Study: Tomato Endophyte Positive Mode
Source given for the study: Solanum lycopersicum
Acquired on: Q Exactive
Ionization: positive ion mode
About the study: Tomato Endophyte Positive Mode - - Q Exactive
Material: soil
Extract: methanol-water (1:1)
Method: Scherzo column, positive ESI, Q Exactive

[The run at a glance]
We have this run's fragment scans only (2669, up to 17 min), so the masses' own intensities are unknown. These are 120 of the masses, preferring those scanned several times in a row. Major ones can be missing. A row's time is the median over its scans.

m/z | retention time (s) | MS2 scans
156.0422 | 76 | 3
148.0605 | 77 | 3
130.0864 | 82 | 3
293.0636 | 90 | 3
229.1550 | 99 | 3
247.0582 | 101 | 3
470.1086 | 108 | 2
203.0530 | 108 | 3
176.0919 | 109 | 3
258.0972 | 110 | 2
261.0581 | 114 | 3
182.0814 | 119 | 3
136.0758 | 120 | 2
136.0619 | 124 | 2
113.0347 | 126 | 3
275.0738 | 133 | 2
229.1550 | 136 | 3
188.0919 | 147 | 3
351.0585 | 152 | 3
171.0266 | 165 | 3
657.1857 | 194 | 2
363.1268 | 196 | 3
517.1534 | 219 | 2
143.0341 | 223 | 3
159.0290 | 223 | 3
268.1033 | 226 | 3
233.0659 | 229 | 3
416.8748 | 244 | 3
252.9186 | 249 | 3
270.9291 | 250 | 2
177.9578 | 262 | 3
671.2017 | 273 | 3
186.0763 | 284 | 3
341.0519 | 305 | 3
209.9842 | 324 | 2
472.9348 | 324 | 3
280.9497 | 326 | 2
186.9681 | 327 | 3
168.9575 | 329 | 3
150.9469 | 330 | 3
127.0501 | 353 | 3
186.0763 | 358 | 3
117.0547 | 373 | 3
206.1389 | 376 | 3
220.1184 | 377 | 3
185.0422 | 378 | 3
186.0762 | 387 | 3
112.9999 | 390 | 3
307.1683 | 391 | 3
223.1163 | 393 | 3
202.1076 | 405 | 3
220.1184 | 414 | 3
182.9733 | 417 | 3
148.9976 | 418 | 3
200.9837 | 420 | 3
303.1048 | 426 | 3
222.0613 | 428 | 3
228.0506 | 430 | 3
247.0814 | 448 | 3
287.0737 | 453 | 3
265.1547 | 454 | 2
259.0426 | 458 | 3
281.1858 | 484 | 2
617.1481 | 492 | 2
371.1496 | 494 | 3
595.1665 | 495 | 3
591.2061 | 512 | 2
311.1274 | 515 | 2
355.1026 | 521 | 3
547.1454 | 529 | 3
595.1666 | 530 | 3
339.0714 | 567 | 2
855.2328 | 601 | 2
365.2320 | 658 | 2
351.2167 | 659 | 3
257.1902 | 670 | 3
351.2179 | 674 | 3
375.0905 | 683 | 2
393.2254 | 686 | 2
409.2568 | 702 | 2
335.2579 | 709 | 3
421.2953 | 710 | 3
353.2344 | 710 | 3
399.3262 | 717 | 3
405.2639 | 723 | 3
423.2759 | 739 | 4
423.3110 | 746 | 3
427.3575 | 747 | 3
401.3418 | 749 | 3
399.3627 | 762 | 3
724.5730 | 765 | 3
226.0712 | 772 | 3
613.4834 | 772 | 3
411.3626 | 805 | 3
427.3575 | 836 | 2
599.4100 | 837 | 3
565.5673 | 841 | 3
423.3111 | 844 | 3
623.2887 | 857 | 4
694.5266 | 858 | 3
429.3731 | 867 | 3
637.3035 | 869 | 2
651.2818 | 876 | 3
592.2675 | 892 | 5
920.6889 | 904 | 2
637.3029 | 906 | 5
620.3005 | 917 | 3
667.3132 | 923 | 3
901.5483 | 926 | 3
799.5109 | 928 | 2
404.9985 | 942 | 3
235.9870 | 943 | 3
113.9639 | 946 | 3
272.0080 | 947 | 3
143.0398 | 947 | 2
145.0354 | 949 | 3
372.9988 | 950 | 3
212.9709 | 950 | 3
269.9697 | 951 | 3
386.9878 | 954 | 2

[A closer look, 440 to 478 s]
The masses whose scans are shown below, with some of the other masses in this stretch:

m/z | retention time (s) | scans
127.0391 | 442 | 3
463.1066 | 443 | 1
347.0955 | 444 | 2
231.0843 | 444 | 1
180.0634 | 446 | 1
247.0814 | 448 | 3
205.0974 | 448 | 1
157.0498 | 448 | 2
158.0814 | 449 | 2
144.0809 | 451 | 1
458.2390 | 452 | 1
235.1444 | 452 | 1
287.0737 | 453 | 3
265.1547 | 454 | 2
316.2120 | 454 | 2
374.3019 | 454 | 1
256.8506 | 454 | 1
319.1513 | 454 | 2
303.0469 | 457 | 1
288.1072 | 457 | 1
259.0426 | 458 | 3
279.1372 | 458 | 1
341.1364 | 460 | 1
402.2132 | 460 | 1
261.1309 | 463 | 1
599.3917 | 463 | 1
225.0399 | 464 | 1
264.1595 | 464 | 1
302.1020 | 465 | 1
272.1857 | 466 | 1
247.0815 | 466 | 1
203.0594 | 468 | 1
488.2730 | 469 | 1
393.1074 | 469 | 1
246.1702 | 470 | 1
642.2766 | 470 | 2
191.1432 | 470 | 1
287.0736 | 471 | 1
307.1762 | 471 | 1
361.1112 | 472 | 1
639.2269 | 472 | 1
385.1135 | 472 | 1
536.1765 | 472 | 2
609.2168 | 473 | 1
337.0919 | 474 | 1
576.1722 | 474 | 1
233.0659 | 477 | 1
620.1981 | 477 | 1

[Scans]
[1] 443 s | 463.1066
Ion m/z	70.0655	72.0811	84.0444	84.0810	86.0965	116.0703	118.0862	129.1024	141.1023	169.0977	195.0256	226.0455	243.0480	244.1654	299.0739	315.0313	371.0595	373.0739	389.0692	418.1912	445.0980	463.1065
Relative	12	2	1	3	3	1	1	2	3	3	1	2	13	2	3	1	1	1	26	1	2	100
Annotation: Ion formula probably C23H22Cl2N4NaO+. A better scan would help confirm this.

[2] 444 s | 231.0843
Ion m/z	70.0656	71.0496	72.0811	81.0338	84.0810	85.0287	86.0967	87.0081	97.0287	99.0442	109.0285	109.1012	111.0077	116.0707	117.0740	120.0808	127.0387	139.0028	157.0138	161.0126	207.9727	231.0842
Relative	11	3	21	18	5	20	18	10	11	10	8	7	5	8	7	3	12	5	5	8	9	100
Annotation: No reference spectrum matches. No confident formula. Low-mass fragments fit 157.0138 C6H5O5+, 84.0810 C5H10N+, 81.0338 C5H5O+, 72.0811 C4H10N+, 70.0656 C4H8N+. Often a marker: 84.0810 (lysine or pipecolate immonium), 70.0656 (proline immonium); isomers are possible.

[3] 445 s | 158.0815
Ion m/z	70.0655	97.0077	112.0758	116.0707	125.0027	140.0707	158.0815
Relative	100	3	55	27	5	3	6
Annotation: Assigned ions: 116.0707 C5H10NO2+, 112.0758 C6H10NO+, 70.0655 C4H8N+. Likely N-acetylproline, CC(=O)N1CCCC1C(=O)O (C7H11NO3, [M+H]+). Confidence 0.78. Likely class: Carboxylic acids and derivatives.
Possible structures for C7H11NO3 [M+H]+ (probability):
- N-acetylproline, CC(=O)N1CCCC1C(=O)O: 0.78
- 2-acetamidopent-4-enoic acid, C=CCC(NC(C)=O)C(=O)O: 0.03
- other: 0.19

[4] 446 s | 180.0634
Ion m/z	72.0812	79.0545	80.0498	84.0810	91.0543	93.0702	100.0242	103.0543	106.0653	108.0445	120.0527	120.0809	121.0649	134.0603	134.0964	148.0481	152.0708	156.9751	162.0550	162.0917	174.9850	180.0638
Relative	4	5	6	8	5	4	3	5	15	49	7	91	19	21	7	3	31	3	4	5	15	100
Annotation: Comes out with scan 3, and the two masses fit one molecule, C7H11NO3, as [M+H]+ there and [M+Na]+ here. The ion is then C7H11NNaO3+.

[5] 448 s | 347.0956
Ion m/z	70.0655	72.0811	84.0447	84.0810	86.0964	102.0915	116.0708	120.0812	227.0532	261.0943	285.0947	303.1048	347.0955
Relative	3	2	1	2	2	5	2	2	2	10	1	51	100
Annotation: Likely formula C12H20O10 ([M+Na]+, ion C12H20NaO10+). Confidence 0.89.

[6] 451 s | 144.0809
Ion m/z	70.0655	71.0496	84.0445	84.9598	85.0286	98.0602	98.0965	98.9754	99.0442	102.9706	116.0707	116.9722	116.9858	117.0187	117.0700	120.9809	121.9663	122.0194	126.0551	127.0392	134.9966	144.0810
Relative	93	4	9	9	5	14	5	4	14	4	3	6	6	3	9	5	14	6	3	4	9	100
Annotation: Ion formula C10H10N+; adduct and structure open.

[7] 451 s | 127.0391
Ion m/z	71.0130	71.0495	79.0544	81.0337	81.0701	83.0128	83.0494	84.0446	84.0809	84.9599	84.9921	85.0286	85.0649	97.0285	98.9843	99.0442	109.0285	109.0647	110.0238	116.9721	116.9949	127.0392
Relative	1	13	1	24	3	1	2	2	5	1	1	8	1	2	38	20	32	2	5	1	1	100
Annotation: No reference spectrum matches. No confident formula. Precursor loses H2O to 109.0285, CO to 99.0442, C2H2O to 85.0286, CH2O2 to 81.0337. Low-mass fragments fit 109.0285 C6H5O2+, 99.0442 C5H7O2+, 85.0286 C4H5O2+, 81.0337 C5H5O+, 71.0495 C4H7O+.

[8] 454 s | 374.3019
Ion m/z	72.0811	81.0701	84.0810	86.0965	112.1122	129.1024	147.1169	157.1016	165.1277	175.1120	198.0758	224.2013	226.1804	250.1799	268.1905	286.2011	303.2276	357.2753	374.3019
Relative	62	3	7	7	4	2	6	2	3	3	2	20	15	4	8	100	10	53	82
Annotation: Assigned ions: 286.2011 C15H28NO4+, 72.0811 C4H10N+. Likely formula C19H39N3O4 ([M+H]+, ion C19H40N3O4+). Confidence 0.80.

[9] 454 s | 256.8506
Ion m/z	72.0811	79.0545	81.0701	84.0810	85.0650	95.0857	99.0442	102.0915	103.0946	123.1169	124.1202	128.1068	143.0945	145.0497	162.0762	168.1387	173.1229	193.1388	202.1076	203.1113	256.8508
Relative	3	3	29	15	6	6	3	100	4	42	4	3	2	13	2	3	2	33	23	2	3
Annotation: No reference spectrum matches. No confident formula.

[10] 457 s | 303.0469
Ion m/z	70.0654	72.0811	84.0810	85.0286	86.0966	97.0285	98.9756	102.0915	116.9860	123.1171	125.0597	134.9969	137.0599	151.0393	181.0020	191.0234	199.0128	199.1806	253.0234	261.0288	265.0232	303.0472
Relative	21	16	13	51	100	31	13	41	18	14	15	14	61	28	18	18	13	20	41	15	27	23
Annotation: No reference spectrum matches. Ranked ion formulas (unconfirmed): C11H15N2O4S2+ 0.26. Low-mass fragments fit 102.0915 C5H12NO+, 97.0285 C5H5O2+, 86.0966 C5H12N+, 85.0286 C4H5O2+, 70.0654 C4H8N+. Often a marker: 86.0966 (leucine or isoleucine immonium), 70.0654 (proline immonium); isomers are possible.

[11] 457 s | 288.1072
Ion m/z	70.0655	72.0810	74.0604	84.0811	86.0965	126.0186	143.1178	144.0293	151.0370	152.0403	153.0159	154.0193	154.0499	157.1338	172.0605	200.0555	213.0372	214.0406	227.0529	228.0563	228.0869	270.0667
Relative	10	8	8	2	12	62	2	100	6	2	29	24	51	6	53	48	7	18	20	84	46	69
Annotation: Ion formula probably C12H18NO7+. This ion alone may not settle the call. Confidence 0.70.

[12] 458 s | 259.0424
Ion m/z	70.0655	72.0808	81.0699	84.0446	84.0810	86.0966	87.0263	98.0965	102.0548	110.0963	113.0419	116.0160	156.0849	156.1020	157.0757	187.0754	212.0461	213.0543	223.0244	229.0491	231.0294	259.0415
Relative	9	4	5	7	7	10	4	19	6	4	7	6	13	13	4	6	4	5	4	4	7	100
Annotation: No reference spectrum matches. No confident formula. Low-mass fragments fit 84.0446 C4H6NO+. Often a marker: 84.0446 (glutamate or glutamine fragment); isomers are possible.

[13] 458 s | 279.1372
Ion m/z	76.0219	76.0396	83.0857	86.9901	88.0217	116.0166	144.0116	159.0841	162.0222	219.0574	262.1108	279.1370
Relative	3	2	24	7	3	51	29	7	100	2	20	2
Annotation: Ion formula C11H23N2O4S+; adduct and structure open. Confidence 0.99. Likely class: Carboxylic acids and derivatives.

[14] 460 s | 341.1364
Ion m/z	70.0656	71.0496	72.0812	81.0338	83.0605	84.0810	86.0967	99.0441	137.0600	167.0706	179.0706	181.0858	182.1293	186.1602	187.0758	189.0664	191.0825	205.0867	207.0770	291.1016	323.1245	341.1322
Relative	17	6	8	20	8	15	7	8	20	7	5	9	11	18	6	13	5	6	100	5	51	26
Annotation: Ion formula probably C15H21N2O7+. Confidence 0.57.
Possible structures for C15H20N2O7 [M+H]+ (probability):
- Cc1cc2[nH]c(=O)c(=O)n(CC(O)C(O)C(O)CO)c2cc1CO (in silico): 0.12
- other: 0.88

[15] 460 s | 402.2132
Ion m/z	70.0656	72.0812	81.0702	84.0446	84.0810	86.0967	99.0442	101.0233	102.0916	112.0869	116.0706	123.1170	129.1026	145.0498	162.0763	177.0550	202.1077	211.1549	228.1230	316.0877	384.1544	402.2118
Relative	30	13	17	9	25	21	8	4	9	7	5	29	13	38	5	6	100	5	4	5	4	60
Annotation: Peaks explained: 202.1077 C9H16NO4+, 145.0498 C6H9O4+. Likely formula C19H31NO8 ([M+H]+, ion C19H32NO8+). Confidence 0.89. Likely class: Carboxylic acids and derivatives.
Possible structures for C19H31NO8 [M+H]+ (probability):
- CC1(C)CC(OC(=O)CCC(=O)O)CC(C)(C)N1CCOC(=O)CCC(=O)O (in silico): 0.22
- other: 0.78

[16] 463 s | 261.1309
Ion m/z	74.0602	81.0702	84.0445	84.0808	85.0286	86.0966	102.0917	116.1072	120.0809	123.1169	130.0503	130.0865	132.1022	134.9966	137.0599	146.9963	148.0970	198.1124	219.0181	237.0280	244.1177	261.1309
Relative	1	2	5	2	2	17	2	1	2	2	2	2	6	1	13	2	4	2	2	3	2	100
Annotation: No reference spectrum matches. No confident formula. Low-mass fragments fit 132.1022 C6H14NO2+, 102.0917 C5H12NO+, 86.0966 C5H12N+, 84.0808 C5H10N+, 84.0445 C4H6NO+. Often a marker: 86.0966 (leucine or isoleucine immonium), 84.0445 (glutamate or glutamine fragment); isomers are possible.

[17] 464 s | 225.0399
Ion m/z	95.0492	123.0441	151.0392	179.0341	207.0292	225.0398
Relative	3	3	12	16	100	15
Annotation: Likely formula C10H8O6 ([M+H]+, ion C10H9O6+). Confidence 0.98.

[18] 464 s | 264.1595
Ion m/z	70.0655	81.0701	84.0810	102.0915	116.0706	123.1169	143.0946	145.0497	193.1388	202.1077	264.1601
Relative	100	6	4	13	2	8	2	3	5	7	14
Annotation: Fragment formulas: 123.1169 C9H15+, 102.0915 C5H12NO+, 70.0655 C4H8N+. Ion formula C15H22NO3+; adduct and structure open. Confidence 0.97.

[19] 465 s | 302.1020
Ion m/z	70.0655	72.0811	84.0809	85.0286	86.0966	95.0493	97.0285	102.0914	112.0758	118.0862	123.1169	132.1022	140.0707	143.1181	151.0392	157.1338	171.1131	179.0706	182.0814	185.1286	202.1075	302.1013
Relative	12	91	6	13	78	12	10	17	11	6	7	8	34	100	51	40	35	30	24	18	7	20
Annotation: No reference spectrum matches. No confident formula. Low-mass fragments fit 171.1131 C8H15N2O2+, 157.1338 C8H17N2O+, 143.1181 C7H15N2O+, 86.0966 C5H12N+, 72.0811 C4H10N+. Often a marker: 86.0966 (leucine or isoleucine immonium); isomers are possible.

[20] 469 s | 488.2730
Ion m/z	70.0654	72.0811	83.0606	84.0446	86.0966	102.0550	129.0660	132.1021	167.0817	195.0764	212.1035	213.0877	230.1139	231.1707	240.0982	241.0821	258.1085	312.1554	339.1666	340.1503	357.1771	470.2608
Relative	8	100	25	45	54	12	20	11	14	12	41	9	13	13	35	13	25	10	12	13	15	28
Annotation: Likely formula C21H37N5O8 ([M+H]+, ion C21H38N5O8+). Confidence 0.99.

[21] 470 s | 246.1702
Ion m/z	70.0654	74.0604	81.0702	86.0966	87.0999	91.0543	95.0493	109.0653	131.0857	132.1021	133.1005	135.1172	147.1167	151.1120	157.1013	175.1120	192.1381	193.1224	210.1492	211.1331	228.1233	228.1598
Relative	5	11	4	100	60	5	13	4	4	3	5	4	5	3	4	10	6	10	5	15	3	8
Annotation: Ion formula C12H24NO4+; adduct and structure open. Confidence 0.99.

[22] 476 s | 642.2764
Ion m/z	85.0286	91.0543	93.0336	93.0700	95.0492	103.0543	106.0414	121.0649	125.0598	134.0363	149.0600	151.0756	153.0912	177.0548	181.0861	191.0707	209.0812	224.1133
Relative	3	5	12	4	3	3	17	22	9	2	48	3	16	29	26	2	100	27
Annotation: Ion formula C30H44NO14+; adduct and structure open. Confidence 0.95.

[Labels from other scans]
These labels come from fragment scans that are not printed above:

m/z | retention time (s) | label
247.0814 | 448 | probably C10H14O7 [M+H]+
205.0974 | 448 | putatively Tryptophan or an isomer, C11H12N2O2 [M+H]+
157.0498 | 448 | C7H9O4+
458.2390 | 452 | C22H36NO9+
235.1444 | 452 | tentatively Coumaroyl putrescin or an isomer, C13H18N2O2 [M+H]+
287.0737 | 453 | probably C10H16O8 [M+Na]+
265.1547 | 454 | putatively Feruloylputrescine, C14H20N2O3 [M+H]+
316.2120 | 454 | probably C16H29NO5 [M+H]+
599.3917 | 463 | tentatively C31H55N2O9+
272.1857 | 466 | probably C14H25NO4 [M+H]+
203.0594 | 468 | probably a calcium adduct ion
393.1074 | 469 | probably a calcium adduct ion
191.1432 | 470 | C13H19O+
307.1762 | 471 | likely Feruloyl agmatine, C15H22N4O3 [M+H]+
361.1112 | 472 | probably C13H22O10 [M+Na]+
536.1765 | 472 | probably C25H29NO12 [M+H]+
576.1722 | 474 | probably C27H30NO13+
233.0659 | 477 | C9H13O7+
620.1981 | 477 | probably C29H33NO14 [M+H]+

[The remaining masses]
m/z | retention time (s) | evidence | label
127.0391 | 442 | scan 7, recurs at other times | unknown (perhaps background, or a peak's tail)
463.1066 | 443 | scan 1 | tentatively C23H22Cl2N4NaO+
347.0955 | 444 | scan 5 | probably C12H20O10 [M+Na]+
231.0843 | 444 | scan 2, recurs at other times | unknown (perhaps background, or a peak's tail)
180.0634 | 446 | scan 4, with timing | probably [M+Na]+ of the molecule that gives 158.0814 (likely N-acetylproline)
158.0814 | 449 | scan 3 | likely N-acetylproline, C7H11NO3 [M+H]+
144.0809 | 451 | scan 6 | probably C10H10N+
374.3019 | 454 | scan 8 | probably C19H39N3O4 [M+H]+
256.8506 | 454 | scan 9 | unknown
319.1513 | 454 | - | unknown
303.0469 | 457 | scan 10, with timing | probably [M+K]+ of the molecule that gives 287.0737 (C10H16O8)
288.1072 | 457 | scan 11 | tentatively C12H18NO7+
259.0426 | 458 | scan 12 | unknown
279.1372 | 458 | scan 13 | C11H23N2O4S+
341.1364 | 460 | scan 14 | tentatively C15H21N2O7+
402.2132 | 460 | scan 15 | probably C19H31NO8 [M+H]+
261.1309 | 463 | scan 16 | unknown
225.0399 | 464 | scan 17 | probably C10H8O6 [M+H]+
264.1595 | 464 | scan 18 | C15H22NO3+
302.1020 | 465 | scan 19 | unknown
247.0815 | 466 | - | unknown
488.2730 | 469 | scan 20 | probably C21H37N5O8 [M+H]+
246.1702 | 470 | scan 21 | C12H24NO4+
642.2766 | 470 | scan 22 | C30H44NO14+
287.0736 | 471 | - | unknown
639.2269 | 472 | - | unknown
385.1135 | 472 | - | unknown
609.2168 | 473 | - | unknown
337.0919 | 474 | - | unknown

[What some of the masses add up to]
- At 449 s, 2 masses probably come from one molecule, likely N-acetylproline (C7H11NO3): 158.0814 [M+H]+ and 180.0634 [M+Na]+.
- At 453 s, 2 masses probably come from one molecule, C10H16O8: 287.0737 [M+Na]+ and 303.0469 [M+K]+.